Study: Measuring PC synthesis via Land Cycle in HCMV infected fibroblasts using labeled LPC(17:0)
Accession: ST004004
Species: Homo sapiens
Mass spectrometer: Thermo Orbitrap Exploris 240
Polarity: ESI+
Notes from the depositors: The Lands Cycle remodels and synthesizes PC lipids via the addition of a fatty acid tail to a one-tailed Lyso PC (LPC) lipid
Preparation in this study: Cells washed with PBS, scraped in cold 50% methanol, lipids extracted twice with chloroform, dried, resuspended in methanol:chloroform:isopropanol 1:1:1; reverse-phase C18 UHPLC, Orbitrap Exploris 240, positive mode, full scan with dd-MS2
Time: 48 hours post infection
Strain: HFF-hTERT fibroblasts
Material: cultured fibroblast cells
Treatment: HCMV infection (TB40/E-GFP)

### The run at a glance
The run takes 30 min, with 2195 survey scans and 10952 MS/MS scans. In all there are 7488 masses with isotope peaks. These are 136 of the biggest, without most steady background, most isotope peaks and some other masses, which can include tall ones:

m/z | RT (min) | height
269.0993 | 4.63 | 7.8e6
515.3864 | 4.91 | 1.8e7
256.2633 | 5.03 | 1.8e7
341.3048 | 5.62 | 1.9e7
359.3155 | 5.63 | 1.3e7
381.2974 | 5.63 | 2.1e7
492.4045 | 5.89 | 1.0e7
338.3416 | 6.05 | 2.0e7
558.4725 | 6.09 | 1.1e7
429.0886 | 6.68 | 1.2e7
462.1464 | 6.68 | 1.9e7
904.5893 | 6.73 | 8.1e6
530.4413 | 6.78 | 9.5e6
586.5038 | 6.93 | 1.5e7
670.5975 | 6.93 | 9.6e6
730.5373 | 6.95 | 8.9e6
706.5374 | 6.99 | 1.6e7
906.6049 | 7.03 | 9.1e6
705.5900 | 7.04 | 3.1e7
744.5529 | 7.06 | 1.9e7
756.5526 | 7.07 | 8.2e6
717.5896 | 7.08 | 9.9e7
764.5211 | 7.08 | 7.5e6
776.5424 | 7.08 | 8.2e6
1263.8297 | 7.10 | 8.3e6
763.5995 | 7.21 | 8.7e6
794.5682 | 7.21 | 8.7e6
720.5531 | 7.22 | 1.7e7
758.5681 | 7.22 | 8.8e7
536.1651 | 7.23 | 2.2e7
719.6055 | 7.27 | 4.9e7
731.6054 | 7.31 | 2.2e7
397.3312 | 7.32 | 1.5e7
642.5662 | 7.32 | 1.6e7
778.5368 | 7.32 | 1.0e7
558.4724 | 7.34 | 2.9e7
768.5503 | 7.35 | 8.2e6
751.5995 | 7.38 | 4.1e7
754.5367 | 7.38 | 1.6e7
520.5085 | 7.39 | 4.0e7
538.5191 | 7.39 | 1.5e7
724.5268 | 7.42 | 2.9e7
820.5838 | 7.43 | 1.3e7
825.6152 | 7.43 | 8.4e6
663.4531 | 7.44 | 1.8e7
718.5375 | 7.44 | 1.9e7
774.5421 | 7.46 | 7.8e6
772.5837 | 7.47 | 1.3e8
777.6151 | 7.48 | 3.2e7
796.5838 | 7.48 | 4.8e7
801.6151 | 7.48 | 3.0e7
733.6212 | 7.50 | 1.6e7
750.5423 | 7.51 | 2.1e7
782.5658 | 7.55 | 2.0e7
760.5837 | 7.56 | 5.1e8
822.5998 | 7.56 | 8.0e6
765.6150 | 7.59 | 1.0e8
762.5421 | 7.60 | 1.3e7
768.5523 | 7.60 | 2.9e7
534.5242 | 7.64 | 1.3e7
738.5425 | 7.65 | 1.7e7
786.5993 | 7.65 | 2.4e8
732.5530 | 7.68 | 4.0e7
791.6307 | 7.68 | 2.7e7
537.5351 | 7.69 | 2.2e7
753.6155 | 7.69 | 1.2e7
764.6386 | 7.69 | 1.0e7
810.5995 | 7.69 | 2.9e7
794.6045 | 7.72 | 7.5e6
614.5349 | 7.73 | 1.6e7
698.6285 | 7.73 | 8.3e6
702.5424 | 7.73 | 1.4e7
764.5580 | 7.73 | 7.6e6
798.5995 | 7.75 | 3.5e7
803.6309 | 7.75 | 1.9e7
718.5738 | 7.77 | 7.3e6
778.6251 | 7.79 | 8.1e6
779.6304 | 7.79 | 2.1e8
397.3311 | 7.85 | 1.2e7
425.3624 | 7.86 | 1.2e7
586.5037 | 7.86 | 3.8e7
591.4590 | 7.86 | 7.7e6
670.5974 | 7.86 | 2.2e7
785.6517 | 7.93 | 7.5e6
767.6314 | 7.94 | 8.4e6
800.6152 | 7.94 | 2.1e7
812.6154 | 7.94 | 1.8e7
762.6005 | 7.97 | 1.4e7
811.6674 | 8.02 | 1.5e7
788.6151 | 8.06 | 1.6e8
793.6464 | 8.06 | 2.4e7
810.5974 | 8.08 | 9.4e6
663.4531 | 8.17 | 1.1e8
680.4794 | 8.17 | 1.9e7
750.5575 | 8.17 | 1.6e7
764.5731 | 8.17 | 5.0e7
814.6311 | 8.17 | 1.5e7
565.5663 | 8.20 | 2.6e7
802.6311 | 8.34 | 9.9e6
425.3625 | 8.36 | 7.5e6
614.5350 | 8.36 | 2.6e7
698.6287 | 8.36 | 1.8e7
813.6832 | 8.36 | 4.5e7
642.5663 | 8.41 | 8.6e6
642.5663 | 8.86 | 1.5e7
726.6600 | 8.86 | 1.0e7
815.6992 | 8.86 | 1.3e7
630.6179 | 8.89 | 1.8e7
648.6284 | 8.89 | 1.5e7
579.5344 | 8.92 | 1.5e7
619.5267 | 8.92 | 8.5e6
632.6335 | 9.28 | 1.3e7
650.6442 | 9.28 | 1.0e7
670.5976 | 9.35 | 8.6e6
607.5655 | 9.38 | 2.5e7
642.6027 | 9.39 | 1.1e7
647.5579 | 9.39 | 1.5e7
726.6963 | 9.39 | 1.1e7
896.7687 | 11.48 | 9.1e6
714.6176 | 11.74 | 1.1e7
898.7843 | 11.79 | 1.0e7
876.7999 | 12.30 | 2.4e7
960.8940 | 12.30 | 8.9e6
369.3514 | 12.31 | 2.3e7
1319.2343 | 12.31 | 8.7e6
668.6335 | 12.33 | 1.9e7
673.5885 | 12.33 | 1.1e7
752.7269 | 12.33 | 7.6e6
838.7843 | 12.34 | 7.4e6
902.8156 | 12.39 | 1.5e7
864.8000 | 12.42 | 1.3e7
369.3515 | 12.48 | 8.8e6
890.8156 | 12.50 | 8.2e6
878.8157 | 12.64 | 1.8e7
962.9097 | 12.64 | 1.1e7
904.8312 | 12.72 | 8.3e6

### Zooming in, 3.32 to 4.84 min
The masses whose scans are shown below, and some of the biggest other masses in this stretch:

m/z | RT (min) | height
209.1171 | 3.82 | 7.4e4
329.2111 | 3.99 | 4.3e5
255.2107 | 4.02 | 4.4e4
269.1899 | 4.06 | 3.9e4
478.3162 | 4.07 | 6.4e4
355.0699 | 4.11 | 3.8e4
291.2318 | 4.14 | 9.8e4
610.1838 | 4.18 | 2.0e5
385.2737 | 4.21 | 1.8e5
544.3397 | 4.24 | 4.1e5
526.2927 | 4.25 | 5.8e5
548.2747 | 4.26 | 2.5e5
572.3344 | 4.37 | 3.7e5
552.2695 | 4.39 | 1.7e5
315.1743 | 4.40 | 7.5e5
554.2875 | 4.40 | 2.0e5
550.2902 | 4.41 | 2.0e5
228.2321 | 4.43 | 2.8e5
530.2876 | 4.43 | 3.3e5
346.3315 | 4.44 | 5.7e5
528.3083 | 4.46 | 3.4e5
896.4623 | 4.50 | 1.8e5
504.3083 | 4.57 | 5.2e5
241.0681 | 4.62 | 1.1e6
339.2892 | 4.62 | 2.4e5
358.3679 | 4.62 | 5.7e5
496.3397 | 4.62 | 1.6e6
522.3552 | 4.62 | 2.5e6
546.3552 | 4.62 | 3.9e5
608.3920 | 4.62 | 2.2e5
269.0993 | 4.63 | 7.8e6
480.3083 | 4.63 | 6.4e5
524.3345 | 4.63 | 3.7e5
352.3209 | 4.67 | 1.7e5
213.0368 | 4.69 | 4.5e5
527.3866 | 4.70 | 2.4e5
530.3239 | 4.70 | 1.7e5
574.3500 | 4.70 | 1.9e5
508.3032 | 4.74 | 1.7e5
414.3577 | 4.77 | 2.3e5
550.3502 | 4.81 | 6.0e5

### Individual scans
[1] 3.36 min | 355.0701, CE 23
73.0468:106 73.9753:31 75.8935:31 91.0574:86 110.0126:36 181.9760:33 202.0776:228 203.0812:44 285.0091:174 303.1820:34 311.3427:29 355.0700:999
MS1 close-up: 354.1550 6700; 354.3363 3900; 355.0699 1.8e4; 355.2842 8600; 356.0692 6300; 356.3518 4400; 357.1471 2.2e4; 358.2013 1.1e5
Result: Likely siloxane background ion. Confidence 0.95.

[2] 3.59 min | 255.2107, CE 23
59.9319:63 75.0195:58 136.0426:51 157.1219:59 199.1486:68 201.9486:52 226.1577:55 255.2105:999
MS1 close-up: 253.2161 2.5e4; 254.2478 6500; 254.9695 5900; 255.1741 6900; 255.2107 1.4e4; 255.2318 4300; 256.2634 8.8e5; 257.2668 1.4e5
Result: Ion formula probably C19H27+. This ion alone may not settle the call. The spectrum may be mixed.

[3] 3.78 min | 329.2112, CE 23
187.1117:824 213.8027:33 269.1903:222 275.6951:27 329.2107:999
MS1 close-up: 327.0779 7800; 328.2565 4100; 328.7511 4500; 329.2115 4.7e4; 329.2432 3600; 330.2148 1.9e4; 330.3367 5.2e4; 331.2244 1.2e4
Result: The ion is C21H29O3+. Confidence 0.96.
Annotated peaks: 329.2107 = C21H29O3+ precursor | 269.1903 = C19H25O+ | 187.1117 = C13H15O+
Chance of each structure for C21H28O3 [M+H]+: CC(=O)OCC=Cc1ccc(OCC=C(C)CCC=C(C)C)cc1, p=9% | CCc1c(C)ccc2c1C(=O)CC1C(C)(CC(=O)O)CCCC21C, p=5% | not listed, p=86%

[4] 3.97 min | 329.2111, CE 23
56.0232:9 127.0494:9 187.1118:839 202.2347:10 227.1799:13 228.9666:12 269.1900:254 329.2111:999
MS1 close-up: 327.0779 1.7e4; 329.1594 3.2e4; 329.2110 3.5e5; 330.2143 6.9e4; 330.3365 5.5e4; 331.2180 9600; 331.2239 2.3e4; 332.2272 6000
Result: The ion is C21H29O3+. Confidence 1.00.
Annotated peaks: 329.2111 = C21H29O3+ precursor | 269.1900 = C19H25O+ | 187.1118 = C13H15O+

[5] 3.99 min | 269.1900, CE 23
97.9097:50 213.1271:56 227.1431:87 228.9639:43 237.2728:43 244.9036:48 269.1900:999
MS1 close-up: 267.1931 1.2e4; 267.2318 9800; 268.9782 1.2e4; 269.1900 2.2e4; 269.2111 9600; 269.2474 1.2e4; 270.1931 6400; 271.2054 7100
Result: This mass peaks at the same time as that of scan 3, whose fragments include this mass, so it may be a piece broken off in the ion source. Going by this scan only: Ion formula probably C19H25O+. May be an in-source fragment. The spectrum may be mixed.

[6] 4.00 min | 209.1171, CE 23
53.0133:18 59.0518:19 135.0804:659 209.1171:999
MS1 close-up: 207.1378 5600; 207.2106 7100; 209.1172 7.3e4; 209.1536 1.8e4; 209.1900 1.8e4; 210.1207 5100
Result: The ion is C12H17O3+. Confidence 0.98.
Annotated peaks: 209.1171 = C12H17O3+ precursor | 135.0804 = C9H11O+

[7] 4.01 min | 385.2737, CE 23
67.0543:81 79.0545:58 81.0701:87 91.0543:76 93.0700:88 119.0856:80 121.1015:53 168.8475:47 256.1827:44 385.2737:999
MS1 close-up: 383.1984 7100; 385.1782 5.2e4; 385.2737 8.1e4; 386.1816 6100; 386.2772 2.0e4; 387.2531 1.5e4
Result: Ion formula probably C25H37O3+. May be an in-source fragment. Confidence 0.90.
Annotated peaks: 385.2737 = C25H37O3+ precursor | 256.1827 = C18H24O+• | 121.1015 = C9H13+ | 119.0856 = C9H11+ | 93.0700 = C7H9+ | 91.0543 = C7H7+ | 81.0701 = C6H9+ | 79.0545 = C6H7+ | 67.0543 = C5H7+

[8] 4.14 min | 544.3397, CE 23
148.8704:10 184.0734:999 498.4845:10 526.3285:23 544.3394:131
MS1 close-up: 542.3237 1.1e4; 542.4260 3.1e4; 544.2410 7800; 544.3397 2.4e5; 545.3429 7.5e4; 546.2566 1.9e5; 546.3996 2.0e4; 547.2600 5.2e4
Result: Probably LPC 20:4, C28H50NO7P, as [M+H]+. Confidence 0.82.
Annotated peaks: 544.3394 = C28H51NO7P+ precursor | 184.0734 = C5H15NO4P+

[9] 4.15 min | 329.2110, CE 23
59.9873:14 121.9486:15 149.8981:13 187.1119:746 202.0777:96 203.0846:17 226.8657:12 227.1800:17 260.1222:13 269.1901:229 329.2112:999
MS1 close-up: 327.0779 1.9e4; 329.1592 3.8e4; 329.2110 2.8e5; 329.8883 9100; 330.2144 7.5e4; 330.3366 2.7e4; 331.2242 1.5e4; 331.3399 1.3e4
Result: Ion C21H29O3+, likely [M+H]+ of C21H28O3; structure open. Confidence 0.96.
Annotated peaks: 329.2112 = C21H29O3+ precursor | 269.1901 = C19H25O+ | 187.1119 = C13H15O+
Chance of each structure for C21H28O3 [M+H]+: methyl 7-oxodehydroabietate, COC(=O)C1(C)CCCC2(C)c3ccc(C(C)C)cc3C(=O)CC12, p=49% | COC(=O)C1(C)CCCC2(C)c3cc(O)c(C(C)C)cc3C=CC12, p=14% | C=C(C)c1cc(O)cc2c1CCC1C(C)(C(=O)OC)CCCC21C, p=6% | not listed, p=31%

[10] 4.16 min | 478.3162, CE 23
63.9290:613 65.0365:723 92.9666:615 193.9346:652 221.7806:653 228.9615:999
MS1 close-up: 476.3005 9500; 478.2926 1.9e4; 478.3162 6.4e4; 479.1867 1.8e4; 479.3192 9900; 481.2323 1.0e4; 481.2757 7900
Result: Ion formula probably C27H44NO6+. This scan alone may not settle the call. Some main peaks are unassigned, so the spectrum may be mixed.

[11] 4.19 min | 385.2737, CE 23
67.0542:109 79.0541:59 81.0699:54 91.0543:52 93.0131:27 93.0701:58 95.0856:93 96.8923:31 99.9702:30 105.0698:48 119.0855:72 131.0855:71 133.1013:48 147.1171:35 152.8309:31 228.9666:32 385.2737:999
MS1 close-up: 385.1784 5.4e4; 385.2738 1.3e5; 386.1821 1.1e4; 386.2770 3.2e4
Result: The ion is C25H37O3+. May be an in-source fragment. Confidence 0.98.
Annotated peaks: 385.2737 = C25H37O3+ precursor | 147.1171 = C11H15+ | 133.1013 = C10H13+ | 131.0855 = C10H11+ | 119.0855 = C9H11+ | 105.0698 = C8H9+ | 95.0856 = C7H11+ | 93.0701 = C7H9+ | 91.0543 = C7H7+ | 81.0699 = C6H9+ | 79.0541 = C6H7+ | 67.0542 = C5H7+

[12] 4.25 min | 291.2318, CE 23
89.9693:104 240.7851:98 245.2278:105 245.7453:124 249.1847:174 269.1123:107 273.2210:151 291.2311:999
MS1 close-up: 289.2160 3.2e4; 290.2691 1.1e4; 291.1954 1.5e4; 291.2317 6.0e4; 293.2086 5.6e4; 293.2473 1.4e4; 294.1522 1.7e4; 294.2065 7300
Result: Ion formula probably C19H31O2+.

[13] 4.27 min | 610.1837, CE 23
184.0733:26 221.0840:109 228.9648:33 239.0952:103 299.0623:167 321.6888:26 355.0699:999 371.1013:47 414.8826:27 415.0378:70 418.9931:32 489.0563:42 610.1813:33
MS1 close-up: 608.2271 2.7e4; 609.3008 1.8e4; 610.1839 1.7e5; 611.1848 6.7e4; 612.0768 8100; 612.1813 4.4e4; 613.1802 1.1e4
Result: Likely siloxane background ion. Confidence 0.95.

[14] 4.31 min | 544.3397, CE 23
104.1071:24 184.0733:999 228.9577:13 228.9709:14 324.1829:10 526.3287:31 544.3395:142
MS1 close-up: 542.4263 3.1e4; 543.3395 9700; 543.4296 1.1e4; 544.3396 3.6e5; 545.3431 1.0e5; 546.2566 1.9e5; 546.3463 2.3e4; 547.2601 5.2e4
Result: Lipid: LPC 20:4 (C28H50NO7P, [M+H]+).
Annotated peaks: 544.3395 = C28H51NO7P+ precursor | 184.0733 = C5H15NO4P+

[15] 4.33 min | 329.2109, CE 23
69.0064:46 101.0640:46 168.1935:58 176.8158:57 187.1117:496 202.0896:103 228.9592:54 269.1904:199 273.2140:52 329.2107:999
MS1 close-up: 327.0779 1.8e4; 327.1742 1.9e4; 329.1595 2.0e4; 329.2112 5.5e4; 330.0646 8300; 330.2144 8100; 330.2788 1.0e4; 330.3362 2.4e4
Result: Ion formula probably C21H29O3+. Confidence 0.87.
Annotated peaks: 329.2107 = C21H29O3+ precursor | 269.1904 = C19H25O+ | 187.1117 = C13H15O+
Chance of each structure: C=CC1=CC2C(=O)CC13C(C(=O)OC)C(C)(C=C)CCC3C2(C)C as [M+H]+, p=19% | CCc1c(C)ccc2c1C(=O)CC1C(C)(CC(=O)O)CCCC21C as [M+H]+, p=8% | COC(=O)C1(C)CCCC2(C)c3cc(OC)c(C(C)O)cc3CCC12 as [M+H-H2O]+, p=5% | not listed, p=68%

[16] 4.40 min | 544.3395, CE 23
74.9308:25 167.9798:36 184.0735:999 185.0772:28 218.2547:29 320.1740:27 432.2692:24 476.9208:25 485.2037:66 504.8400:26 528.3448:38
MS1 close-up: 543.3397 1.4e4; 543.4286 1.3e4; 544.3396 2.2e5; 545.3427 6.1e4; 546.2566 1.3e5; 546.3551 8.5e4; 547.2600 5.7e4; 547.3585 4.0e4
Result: Tentatively the lipid LPC 20:4 (C28H50NO7P, [M+H]+). Confidence 0.57.
Annotated peaks: 184.0735 = C5H15NO4P+

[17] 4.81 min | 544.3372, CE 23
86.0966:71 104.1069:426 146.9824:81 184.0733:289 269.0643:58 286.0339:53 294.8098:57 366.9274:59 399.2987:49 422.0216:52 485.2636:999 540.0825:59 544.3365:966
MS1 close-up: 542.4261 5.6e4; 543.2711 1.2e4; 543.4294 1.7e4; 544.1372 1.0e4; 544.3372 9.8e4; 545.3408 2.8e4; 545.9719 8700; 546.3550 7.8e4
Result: Ion C26H52NNaO7P+, likely [M+Na]+ of C26H52NO7P; structure open. Confidence 0.95. Class: Glycerophospholipids.
Annotated peaks: 544.3365 = C26H52NNaO7P+ precursor | 485.2636 = C23H43NaO7P+ | 399.2987 = C21H45NaO3P+ | 146.9824 = C2H5NaO4P+ | 104.1069 = C5H14NO+ | 86.0966 = C5H12N+

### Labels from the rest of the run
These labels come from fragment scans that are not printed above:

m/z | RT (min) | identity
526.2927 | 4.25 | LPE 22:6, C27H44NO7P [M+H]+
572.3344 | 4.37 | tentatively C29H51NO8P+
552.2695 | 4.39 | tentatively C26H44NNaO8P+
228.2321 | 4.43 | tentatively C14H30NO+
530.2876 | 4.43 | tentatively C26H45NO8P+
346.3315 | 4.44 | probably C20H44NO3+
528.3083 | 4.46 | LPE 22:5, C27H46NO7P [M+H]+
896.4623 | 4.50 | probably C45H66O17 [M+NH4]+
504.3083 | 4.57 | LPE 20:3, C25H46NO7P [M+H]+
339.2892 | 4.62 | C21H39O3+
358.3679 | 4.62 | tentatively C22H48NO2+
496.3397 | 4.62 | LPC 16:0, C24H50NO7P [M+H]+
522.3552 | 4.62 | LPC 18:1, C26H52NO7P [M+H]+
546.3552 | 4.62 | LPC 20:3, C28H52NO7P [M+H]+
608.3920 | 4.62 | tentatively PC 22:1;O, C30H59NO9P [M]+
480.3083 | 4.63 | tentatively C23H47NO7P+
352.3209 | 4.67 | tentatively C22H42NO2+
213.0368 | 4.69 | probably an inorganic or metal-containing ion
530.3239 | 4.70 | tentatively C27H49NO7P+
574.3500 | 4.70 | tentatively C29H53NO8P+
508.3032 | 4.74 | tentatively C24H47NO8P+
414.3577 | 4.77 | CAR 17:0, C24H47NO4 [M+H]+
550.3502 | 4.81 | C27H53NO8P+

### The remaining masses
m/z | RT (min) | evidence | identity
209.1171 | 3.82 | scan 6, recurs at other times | C12H17O3+ (perhaps background, or a peak's tail)
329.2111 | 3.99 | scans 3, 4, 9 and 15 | probably C21H28O3 [M+H]+
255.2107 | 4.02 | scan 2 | tentatively C19H27+ (the spectrum may be mixed)
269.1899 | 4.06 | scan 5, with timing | C19H25O+, probably an in-source fragment of the molecule that gives 329.2111 (C21H28O3)
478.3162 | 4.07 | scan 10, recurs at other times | tentatively C27H44NO6+ (the spectrum may be mixed) (perhaps background, or a peak's tail)
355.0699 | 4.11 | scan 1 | probably a siloxane background ion
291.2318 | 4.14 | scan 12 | tentatively C19H31O2+
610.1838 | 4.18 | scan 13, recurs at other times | probably a siloxane background ion (perhaps background, or a peak's tail)
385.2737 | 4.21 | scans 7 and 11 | tentatively C25H37O3+
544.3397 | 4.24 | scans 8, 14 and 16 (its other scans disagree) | likely LPC 20:4, C28H50NO7P [M+H]+
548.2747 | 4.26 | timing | probably [M+Na]+ of the molecule that gives 526.2927 (LPE 22:6)
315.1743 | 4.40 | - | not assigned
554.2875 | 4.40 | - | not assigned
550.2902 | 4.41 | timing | probably [M+Na]+ of the molecule that gives 528.3083 (LPE 22:5)
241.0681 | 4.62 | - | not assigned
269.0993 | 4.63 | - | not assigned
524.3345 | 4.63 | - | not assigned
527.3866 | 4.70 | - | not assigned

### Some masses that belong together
- At 3.99 min, 2 masses probably come from one molecule, C21H28O3: 329.2111 [M+H]+ and 269.1899 fragment.
- At 4.25 min, 2 masses probably come from one molecule, LPE 22:6 (C27H44NO7P): 526.2927 [M+H]+ and 548.2747 [M+Na]+.
- At 4.46 min, 2 masses probably come from one molecule, LPE 22:5 (C27H46NO7P): 528.3083 [M+H]+ and 550.2902 [M+Na]+.